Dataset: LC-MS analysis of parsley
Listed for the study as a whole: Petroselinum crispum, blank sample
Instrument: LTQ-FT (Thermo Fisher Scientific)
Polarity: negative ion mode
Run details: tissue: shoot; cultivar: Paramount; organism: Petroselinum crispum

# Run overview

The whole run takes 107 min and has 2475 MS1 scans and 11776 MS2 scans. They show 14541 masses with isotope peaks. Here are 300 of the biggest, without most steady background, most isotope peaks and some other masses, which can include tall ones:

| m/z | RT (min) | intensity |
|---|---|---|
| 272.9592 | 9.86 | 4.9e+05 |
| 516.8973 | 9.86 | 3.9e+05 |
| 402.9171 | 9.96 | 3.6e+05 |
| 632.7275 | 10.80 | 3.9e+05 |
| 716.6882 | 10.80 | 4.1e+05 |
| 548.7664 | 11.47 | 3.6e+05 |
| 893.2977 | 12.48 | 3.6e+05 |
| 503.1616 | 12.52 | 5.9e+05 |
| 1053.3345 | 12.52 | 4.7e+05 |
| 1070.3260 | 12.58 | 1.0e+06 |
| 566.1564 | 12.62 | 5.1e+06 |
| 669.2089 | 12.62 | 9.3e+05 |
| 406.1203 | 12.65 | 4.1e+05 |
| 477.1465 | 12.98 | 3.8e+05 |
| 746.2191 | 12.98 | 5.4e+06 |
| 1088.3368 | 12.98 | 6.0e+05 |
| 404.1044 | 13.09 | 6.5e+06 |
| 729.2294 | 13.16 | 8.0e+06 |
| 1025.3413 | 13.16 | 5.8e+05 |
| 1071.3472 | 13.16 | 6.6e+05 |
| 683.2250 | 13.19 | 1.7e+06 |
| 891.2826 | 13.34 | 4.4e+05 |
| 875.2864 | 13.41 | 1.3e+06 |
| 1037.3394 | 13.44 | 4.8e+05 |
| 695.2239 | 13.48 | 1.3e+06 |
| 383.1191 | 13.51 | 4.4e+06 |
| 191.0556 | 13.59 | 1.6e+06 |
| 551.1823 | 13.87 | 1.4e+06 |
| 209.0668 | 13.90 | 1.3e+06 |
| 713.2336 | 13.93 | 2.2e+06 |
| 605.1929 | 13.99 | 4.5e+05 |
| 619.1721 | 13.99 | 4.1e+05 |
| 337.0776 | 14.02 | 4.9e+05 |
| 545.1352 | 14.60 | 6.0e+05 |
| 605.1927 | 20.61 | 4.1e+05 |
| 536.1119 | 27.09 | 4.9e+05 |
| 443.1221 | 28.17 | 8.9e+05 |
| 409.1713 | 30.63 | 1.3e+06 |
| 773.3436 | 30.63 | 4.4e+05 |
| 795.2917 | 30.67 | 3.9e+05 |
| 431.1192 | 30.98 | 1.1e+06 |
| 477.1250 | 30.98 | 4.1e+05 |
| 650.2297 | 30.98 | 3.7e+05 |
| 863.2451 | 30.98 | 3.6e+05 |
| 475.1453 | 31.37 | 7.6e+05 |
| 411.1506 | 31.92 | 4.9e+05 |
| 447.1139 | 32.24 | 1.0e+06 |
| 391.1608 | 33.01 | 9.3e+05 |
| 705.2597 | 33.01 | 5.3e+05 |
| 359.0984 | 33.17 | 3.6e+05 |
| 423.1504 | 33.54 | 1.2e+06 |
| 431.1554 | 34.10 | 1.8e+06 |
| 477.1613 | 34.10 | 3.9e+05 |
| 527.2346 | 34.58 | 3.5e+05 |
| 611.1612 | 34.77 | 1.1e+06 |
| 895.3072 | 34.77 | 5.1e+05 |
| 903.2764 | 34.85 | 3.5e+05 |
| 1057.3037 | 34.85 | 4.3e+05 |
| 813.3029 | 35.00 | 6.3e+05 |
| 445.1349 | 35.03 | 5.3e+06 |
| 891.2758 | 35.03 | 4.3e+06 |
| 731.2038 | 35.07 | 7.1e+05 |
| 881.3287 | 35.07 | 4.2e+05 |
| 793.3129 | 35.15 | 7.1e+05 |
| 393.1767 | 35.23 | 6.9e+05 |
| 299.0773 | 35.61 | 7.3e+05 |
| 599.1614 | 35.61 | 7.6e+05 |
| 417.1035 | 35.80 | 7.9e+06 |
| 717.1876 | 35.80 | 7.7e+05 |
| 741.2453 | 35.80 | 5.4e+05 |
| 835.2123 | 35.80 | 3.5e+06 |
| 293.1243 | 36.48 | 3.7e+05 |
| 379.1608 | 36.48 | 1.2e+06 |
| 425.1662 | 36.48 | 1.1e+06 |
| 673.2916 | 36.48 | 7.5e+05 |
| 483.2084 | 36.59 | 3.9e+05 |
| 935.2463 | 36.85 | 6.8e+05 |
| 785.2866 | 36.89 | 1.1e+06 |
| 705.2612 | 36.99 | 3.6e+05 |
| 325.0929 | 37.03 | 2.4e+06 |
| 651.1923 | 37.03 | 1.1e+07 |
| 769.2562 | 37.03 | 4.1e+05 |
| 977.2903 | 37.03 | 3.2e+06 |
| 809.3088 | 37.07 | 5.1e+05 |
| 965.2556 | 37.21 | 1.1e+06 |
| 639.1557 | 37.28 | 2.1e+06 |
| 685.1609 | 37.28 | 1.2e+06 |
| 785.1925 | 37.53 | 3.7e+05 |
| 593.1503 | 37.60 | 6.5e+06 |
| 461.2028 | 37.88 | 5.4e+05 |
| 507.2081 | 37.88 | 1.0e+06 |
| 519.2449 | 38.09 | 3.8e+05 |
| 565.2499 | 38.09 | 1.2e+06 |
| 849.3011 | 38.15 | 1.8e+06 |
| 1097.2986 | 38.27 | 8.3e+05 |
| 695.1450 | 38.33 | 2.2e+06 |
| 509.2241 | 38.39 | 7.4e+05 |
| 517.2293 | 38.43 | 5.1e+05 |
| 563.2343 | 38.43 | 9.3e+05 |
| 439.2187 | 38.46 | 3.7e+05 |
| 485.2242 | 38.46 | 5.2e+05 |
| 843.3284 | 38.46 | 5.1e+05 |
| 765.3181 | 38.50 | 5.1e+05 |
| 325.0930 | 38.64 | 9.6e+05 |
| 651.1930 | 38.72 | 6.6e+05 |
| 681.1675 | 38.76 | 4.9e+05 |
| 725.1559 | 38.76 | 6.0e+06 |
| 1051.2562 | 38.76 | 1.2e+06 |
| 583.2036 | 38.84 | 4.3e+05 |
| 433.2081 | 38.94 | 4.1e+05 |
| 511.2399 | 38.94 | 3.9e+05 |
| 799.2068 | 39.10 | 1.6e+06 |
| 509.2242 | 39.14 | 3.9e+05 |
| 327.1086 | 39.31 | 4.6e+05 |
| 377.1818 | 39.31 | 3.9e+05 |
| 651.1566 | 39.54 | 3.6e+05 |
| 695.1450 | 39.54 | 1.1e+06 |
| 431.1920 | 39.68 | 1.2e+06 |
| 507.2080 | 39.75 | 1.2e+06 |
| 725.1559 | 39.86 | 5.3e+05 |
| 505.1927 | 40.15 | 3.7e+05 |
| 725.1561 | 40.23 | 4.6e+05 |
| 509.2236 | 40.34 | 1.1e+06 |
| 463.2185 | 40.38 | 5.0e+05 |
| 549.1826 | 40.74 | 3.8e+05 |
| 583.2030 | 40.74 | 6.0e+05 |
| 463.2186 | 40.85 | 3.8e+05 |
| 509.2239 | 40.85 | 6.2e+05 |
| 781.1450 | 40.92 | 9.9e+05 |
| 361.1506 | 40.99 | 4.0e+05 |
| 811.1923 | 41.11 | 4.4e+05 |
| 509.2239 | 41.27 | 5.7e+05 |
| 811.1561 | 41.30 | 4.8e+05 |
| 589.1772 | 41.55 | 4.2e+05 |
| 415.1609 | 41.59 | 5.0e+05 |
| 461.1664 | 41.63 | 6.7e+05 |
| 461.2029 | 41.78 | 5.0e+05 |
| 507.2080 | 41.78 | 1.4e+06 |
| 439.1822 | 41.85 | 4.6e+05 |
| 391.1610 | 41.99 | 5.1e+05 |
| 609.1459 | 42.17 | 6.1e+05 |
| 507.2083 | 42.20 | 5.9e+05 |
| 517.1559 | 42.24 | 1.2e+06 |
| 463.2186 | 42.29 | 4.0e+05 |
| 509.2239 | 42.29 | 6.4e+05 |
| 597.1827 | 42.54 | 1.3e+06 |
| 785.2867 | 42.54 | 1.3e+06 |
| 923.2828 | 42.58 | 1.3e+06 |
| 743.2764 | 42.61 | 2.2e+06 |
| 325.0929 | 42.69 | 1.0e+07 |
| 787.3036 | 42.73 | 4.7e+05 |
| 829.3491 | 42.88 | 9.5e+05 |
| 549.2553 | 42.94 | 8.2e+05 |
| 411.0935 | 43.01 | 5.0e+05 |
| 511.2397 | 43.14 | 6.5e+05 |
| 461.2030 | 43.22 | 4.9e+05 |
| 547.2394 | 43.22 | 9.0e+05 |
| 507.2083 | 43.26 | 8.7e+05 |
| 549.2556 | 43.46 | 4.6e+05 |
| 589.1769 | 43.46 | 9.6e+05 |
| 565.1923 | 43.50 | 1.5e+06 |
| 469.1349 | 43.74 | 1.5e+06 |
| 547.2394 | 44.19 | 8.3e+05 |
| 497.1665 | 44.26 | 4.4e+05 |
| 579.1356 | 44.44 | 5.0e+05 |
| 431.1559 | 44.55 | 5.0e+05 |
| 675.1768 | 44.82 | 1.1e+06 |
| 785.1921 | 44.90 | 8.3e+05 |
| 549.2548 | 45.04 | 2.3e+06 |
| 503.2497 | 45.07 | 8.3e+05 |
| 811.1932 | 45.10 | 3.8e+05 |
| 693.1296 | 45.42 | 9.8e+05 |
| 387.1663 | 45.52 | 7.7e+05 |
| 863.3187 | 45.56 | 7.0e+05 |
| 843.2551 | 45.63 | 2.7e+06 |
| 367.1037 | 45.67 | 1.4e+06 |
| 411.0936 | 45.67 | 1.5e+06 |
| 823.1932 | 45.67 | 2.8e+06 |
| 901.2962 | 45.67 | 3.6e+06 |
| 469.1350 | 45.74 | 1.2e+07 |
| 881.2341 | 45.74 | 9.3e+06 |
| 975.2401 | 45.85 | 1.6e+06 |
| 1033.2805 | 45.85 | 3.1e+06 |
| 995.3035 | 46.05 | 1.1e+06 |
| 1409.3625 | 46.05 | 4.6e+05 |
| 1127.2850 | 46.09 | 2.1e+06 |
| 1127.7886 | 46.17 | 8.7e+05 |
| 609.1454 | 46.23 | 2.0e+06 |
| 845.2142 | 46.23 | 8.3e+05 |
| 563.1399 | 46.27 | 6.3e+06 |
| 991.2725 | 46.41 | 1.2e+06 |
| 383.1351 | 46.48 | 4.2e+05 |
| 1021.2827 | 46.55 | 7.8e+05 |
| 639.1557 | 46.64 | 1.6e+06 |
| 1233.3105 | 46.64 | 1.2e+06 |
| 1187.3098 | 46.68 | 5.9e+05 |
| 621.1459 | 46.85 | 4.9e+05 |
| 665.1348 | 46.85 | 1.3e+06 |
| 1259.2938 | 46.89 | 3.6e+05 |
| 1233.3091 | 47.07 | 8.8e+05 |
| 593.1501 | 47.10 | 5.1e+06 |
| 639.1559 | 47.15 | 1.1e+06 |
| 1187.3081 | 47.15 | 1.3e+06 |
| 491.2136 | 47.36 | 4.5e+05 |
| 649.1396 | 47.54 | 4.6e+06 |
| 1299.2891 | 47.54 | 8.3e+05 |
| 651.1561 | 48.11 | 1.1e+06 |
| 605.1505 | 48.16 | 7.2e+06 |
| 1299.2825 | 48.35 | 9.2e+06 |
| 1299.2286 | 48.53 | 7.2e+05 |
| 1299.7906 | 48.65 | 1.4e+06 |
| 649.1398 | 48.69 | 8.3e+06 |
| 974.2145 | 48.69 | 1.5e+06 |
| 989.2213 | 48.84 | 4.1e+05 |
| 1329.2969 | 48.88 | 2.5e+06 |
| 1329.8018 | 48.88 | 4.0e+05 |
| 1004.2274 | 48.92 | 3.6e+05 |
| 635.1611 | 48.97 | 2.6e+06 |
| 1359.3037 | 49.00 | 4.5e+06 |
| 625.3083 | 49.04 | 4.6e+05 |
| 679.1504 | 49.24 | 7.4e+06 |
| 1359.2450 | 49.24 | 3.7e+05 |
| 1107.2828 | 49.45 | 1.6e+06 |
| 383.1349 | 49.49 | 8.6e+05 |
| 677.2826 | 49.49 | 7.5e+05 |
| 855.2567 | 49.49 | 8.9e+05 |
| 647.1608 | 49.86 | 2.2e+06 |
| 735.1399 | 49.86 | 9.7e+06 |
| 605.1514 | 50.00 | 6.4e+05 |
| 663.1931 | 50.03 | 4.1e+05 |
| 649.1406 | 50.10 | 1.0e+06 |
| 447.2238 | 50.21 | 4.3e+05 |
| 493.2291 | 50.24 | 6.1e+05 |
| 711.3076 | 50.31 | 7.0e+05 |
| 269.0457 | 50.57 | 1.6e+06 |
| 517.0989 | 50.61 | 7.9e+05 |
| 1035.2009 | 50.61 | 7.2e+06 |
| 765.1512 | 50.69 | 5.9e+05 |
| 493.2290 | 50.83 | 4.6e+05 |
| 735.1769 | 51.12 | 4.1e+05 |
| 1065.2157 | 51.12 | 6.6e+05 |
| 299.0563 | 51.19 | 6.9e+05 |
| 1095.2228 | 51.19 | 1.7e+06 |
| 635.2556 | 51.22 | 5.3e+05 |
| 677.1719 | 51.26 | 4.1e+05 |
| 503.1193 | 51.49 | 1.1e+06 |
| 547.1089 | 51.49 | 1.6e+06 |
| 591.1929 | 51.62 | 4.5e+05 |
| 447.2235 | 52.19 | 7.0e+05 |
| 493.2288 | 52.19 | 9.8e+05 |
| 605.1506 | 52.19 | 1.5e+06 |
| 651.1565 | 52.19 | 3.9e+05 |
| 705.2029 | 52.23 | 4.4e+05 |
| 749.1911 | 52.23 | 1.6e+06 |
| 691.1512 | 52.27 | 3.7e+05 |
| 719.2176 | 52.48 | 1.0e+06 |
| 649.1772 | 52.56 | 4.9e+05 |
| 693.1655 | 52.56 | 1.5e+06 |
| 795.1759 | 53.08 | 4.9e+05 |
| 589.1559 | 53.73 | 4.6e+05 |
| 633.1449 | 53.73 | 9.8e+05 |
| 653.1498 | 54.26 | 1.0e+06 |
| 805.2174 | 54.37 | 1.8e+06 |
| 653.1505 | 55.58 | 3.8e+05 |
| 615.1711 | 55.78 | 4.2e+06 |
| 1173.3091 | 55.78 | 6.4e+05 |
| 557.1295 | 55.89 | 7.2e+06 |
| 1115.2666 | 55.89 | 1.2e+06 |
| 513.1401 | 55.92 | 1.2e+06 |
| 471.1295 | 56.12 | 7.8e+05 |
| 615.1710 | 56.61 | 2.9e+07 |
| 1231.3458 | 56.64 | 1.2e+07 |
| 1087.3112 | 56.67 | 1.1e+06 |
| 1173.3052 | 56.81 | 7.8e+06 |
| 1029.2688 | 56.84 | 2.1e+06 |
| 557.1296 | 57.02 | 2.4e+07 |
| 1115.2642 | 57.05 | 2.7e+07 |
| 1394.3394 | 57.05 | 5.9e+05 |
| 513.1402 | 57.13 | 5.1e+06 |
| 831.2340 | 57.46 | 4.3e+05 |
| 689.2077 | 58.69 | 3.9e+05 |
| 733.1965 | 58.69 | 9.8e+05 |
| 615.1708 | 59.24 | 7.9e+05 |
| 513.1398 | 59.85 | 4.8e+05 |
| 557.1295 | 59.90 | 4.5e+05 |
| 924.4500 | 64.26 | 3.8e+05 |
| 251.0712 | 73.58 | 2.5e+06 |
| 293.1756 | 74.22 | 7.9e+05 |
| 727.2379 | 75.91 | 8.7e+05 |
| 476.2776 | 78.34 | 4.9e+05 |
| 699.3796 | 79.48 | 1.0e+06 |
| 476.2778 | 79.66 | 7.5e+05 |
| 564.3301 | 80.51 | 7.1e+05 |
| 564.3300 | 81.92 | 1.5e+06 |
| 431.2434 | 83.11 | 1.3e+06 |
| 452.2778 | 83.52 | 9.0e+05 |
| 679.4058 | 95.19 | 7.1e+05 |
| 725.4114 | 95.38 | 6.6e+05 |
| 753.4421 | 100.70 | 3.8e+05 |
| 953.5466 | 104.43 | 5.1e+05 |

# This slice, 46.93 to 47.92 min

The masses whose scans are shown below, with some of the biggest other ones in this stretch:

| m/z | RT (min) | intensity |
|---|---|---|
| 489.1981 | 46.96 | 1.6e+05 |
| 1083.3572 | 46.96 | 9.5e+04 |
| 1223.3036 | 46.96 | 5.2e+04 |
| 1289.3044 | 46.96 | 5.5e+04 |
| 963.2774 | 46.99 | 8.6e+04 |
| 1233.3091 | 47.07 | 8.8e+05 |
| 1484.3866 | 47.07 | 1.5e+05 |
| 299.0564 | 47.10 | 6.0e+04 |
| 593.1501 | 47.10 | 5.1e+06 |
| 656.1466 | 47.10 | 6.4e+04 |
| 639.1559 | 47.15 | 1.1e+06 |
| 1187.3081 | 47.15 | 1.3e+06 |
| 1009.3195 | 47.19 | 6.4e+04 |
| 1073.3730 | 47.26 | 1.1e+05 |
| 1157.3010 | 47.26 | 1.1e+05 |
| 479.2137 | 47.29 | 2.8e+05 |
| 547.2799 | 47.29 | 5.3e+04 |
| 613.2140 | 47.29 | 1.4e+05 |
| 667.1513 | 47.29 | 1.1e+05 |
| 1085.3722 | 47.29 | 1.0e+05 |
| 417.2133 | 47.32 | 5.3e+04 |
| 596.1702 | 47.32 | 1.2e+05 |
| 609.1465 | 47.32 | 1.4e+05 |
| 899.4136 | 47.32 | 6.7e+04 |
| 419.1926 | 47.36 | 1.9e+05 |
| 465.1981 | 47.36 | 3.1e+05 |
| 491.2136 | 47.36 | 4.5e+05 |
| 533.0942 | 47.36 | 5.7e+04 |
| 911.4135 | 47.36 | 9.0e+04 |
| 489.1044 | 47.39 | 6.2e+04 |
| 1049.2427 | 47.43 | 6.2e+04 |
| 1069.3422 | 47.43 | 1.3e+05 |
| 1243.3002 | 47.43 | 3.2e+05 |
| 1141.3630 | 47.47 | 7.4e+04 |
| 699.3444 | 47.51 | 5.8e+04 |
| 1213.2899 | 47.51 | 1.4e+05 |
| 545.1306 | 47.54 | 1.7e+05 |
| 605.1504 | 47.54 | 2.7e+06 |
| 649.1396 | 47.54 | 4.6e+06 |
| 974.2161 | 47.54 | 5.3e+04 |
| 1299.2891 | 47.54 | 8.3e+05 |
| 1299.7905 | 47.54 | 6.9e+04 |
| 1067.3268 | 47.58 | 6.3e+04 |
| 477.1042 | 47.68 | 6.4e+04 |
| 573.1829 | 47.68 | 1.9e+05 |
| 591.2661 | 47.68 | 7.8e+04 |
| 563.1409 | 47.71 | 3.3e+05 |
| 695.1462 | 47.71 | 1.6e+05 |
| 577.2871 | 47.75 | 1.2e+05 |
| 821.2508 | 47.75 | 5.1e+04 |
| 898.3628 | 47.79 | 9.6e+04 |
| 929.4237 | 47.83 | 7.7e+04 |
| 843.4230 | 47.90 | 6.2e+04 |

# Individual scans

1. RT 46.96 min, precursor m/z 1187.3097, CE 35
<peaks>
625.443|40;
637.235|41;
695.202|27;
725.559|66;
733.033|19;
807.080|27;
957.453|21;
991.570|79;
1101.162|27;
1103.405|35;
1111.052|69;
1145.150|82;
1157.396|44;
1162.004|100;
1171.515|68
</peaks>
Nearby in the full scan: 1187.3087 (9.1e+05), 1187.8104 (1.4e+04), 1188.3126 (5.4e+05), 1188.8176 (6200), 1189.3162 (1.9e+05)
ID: Fragments: 733.033 C33H17O20-, 695.202 C28H39O20-. Tentative composition C54H59O30-. Much of the strong signal is not assigned to this ion.

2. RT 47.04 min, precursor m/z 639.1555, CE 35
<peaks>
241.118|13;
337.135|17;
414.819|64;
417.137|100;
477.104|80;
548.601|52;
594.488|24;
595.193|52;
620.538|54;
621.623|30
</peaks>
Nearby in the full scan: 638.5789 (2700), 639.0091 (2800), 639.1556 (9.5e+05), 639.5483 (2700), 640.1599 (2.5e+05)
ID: Mass differences fit C6H10O5 to 477.104. Tentative composition C28H31O17-. Much of the strong signal is not assigned to this ion.

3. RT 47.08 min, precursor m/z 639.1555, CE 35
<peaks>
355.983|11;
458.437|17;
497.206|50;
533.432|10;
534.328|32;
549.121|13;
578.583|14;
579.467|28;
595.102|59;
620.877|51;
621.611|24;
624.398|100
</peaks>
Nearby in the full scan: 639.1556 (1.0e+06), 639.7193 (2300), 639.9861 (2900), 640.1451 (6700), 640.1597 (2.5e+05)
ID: Tentative composition C28H31O17-. This scan alone may not settle the call. Much of the strong signal is not assigned to this ion.

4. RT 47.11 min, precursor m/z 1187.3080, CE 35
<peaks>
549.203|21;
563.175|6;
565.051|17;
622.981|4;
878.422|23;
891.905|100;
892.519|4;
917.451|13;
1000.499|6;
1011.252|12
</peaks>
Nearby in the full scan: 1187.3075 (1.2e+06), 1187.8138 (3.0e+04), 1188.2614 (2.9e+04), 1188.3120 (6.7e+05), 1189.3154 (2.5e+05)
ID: Tentative composition C54H59O30-. This scan alone may not settle the call. Much of the strong signal is not assigned to this ion.

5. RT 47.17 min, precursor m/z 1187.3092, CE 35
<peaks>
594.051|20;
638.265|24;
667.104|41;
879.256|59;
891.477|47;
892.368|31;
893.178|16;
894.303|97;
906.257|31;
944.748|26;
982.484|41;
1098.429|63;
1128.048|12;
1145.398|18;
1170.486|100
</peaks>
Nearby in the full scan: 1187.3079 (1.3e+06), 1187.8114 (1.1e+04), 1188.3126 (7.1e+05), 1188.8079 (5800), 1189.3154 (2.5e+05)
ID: Fragment formulas: 893.178 C42H37O22-, 879.256 C40H47O22-. Tentative composition C54H59O30-. Much of the strong signal is not assigned to this ion.

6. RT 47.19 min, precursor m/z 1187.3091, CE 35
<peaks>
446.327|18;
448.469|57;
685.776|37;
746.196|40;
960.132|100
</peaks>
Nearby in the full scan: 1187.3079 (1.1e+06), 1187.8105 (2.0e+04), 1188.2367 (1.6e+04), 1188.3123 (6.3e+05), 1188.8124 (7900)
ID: Tentative composition C54H59O30-.

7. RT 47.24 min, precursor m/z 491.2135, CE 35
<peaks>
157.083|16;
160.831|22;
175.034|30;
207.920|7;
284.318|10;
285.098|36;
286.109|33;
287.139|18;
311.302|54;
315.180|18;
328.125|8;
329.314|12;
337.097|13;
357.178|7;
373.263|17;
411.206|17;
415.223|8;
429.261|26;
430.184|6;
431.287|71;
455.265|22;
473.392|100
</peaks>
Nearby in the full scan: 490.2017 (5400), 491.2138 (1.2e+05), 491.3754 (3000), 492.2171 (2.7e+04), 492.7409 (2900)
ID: Tentative composition C22H35O12-. This scan alone may not settle the call. Much of the strong signal is not assigned to this ion.

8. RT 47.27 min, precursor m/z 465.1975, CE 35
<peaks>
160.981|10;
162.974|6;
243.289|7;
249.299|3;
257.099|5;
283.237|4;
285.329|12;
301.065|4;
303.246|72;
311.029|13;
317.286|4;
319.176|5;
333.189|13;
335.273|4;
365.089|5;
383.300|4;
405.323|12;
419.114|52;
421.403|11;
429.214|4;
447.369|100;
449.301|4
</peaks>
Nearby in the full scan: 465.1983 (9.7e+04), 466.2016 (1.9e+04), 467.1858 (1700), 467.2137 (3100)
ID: Tentative composition C20H33O12-. Much of the strong signal is not assigned to this ion.

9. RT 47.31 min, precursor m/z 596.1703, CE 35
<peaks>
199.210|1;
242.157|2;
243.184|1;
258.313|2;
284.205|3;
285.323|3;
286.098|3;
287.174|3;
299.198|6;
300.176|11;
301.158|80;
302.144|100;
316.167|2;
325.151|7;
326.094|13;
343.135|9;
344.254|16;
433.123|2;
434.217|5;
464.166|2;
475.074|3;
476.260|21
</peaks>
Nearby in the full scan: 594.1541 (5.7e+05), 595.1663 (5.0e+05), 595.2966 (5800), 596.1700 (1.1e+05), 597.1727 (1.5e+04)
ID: Tentative formulas, best first: C29H30N3O9S-, score 0.12.

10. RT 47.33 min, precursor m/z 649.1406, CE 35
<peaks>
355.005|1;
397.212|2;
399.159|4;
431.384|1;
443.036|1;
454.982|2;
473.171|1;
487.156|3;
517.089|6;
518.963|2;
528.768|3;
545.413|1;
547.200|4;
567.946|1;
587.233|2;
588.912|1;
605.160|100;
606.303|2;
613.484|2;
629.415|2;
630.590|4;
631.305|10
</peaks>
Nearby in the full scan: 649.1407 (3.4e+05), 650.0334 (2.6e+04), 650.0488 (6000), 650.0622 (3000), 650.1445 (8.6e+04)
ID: Tentative formulas, best first: C21H35N2O17P2-, score 0.45.

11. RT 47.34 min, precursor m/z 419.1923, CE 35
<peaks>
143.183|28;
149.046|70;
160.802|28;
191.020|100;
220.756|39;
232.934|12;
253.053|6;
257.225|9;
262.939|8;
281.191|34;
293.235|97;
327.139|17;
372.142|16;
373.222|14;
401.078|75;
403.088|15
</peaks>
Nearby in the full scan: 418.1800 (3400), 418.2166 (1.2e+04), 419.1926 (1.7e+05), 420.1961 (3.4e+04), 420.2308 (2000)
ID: Tentative composition C19H31O10-. This ion alone may not settle the call. Much of the strong signal is not assigned to this ion.

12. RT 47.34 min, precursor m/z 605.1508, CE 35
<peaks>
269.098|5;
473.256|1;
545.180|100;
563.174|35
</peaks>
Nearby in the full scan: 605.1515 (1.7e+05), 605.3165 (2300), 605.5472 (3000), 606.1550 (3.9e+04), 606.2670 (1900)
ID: Tentative composition C28H29O15-. This scan alone may not settle the call. Much of the strong signal is not assigned to this ion.

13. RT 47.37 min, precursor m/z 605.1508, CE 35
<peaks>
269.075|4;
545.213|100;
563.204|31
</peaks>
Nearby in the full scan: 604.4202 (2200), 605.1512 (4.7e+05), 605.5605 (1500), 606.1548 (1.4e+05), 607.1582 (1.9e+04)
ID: Tentative composition C28H29O15-. This scan alone may not settle the call. Much of the strong signal is not assigned to this ion.

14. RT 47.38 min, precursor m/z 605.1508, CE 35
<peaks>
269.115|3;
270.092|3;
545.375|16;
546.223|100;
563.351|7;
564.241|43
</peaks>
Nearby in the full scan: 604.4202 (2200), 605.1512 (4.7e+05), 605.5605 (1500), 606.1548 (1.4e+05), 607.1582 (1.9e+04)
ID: Tentative composition C28H29O15-. This scan alone may not settle the call. Much of the strong signal is not assigned to this ion.

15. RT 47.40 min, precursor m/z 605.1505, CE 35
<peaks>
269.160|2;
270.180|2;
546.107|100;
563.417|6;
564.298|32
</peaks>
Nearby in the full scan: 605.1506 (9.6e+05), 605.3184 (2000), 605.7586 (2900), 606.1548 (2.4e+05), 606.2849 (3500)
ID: Tentative composition C28H29O15-. This scan alone may not settle the call.

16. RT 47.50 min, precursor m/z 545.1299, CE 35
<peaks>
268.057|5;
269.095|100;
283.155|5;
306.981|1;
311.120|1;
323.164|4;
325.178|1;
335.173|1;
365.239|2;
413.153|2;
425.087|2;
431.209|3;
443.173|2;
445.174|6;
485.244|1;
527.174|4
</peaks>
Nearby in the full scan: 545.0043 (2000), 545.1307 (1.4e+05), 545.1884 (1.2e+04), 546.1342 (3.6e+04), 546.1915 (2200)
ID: Tentative composition C26H25O13-. This ion alone may not settle the call.

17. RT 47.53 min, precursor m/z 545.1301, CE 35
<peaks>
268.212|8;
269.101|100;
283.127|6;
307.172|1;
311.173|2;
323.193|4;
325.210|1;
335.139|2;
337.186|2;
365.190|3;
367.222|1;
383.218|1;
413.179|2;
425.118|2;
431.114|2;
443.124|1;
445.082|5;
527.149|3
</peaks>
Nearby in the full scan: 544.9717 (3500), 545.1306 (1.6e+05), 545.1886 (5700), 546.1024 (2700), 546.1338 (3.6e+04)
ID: Tentative composition C26H25O13-. This ion alone may not settle the call.

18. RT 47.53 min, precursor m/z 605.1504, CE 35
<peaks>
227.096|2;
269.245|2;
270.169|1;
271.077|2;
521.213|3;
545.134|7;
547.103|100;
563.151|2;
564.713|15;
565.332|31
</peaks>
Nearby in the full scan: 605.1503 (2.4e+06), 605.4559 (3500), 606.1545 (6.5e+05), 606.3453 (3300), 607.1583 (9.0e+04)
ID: Tentative composition C28H29O15-. This scan alone may not settle the call. Much of the strong signal is not assigned to this ion.

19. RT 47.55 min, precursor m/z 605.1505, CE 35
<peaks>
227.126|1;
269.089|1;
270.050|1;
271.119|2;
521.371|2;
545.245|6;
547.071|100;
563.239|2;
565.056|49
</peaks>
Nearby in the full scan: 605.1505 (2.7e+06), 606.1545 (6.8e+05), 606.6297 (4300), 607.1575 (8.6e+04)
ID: Tentative composition C28H29O15-.

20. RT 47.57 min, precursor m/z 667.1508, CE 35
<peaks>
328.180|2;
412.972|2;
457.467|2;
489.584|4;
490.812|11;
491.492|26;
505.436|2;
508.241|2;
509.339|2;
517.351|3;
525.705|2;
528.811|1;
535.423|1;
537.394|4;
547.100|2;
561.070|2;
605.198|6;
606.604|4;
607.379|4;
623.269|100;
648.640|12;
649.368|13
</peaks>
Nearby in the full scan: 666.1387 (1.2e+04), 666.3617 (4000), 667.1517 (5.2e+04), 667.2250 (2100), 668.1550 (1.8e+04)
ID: Tentative composition C29H31O18-. Much of the strong signal is not assigned to this ion.

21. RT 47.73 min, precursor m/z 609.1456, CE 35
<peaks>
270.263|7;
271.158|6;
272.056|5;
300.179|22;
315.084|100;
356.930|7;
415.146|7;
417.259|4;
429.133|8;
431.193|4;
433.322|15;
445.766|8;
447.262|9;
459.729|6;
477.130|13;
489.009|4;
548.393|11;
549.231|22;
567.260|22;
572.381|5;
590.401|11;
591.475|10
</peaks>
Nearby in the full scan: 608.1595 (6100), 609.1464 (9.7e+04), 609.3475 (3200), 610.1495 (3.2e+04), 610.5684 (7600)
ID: Ion formula C27H29O16-; adduct and structure open. Much of the strong signal is not assigned to this ion.

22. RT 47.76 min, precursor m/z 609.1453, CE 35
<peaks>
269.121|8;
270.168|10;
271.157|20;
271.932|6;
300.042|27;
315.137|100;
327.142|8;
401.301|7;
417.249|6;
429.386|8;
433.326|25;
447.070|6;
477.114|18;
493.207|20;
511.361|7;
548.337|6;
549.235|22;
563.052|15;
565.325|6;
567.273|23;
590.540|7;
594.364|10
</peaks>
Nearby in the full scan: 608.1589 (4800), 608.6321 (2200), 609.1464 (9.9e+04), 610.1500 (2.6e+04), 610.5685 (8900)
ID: Tentative composition C27H29O16-. This scan alone may not settle the call.

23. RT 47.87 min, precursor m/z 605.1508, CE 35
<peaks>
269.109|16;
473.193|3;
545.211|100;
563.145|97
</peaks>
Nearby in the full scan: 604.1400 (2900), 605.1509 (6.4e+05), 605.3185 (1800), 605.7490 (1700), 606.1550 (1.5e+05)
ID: Tentative composition C28H29O15-. This scan alone may not settle the call. Much of the strong signal is not assigned to this ion.

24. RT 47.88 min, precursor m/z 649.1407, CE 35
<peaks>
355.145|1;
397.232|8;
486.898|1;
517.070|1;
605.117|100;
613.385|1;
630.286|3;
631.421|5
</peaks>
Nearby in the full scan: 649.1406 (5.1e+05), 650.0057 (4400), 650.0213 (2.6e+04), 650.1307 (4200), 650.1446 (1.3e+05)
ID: Tentative composition C29H29O17-. This ion alone may not settle the call.

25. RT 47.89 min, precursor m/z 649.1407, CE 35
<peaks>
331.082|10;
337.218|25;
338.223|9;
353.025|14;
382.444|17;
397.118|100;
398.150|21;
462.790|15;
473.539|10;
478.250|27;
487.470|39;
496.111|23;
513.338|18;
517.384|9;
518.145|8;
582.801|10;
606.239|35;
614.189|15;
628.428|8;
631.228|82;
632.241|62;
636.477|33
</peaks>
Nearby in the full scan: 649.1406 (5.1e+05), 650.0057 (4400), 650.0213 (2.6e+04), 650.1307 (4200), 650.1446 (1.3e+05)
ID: Tentative composition C29H29O17-. This ion alone may not settle the call. Much of the strong signal is not assigned to this ion.

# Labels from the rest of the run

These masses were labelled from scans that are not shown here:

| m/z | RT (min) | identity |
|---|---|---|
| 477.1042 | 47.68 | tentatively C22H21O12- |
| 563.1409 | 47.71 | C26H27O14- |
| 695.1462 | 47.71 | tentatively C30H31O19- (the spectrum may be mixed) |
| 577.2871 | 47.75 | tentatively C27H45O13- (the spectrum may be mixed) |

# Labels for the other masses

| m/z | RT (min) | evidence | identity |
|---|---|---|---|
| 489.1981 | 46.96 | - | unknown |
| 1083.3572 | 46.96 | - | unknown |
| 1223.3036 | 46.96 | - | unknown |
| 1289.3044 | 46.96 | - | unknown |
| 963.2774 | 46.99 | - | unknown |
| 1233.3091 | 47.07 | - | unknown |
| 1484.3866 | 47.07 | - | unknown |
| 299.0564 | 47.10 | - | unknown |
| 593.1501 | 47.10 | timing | probably [M-H]- of the molecule that gives 639.1559 (tentatively C27H30O15) |
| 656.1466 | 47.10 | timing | probably [M+NO3]- of the molecule that gives 639.1559 (tentatively C27H30O15) |
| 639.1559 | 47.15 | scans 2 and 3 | tentatively C28H31O17- (the spectrum may be mixed), which with 593.1501 and 656.1466 fits [M+HCOO]- of C27H30O15 |
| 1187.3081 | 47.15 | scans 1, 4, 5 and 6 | tentatively C54H59O30- (the spectrum may be mixed) |
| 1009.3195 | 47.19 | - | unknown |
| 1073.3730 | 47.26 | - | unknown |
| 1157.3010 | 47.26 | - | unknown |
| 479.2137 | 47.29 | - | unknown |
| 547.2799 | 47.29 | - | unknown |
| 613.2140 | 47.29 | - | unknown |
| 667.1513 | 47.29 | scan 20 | tentatively C29H31O18- (the spectrum may be mixed) |
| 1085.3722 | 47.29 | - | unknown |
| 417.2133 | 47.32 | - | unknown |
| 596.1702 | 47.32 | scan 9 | unknown |
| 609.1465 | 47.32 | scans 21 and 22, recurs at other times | probably C27H29O16- (the spectrum may be mixed) (perhaps background, or a peak's tail) |
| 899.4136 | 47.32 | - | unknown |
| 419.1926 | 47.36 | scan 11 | tentatively C19H31O10- (the spectrum may be mixed) |
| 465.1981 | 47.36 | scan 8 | tentatively C20H33O12- (the spectrum may be mixed) |
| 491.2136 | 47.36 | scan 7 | tentatively C22H35O12- (the spectrum may be mixed) |
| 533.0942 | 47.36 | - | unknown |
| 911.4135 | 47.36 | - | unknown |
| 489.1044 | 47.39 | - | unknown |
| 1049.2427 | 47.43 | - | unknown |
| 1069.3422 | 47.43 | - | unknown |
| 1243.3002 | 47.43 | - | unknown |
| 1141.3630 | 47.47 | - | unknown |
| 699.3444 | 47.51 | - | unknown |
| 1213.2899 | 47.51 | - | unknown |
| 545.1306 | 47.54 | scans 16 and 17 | tentatively C26H25O13- |
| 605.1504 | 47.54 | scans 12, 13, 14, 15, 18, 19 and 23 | tentatively C28H29O15- (the spectrum may be mixed) |
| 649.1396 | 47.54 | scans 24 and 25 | tentatively C29H29O17- |
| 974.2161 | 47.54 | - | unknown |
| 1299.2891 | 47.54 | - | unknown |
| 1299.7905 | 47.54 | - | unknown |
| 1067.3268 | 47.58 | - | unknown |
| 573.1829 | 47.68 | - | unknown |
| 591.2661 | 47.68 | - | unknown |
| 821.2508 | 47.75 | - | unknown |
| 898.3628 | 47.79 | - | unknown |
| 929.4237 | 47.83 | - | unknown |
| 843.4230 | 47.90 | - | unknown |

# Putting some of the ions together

- At 47.15 min, 3 masses probably come from one molecule, C27H30O15: 639.1559 [M+HCOO]-, 593.1501 [M-H]- and 656.1466 [M+NO3]-.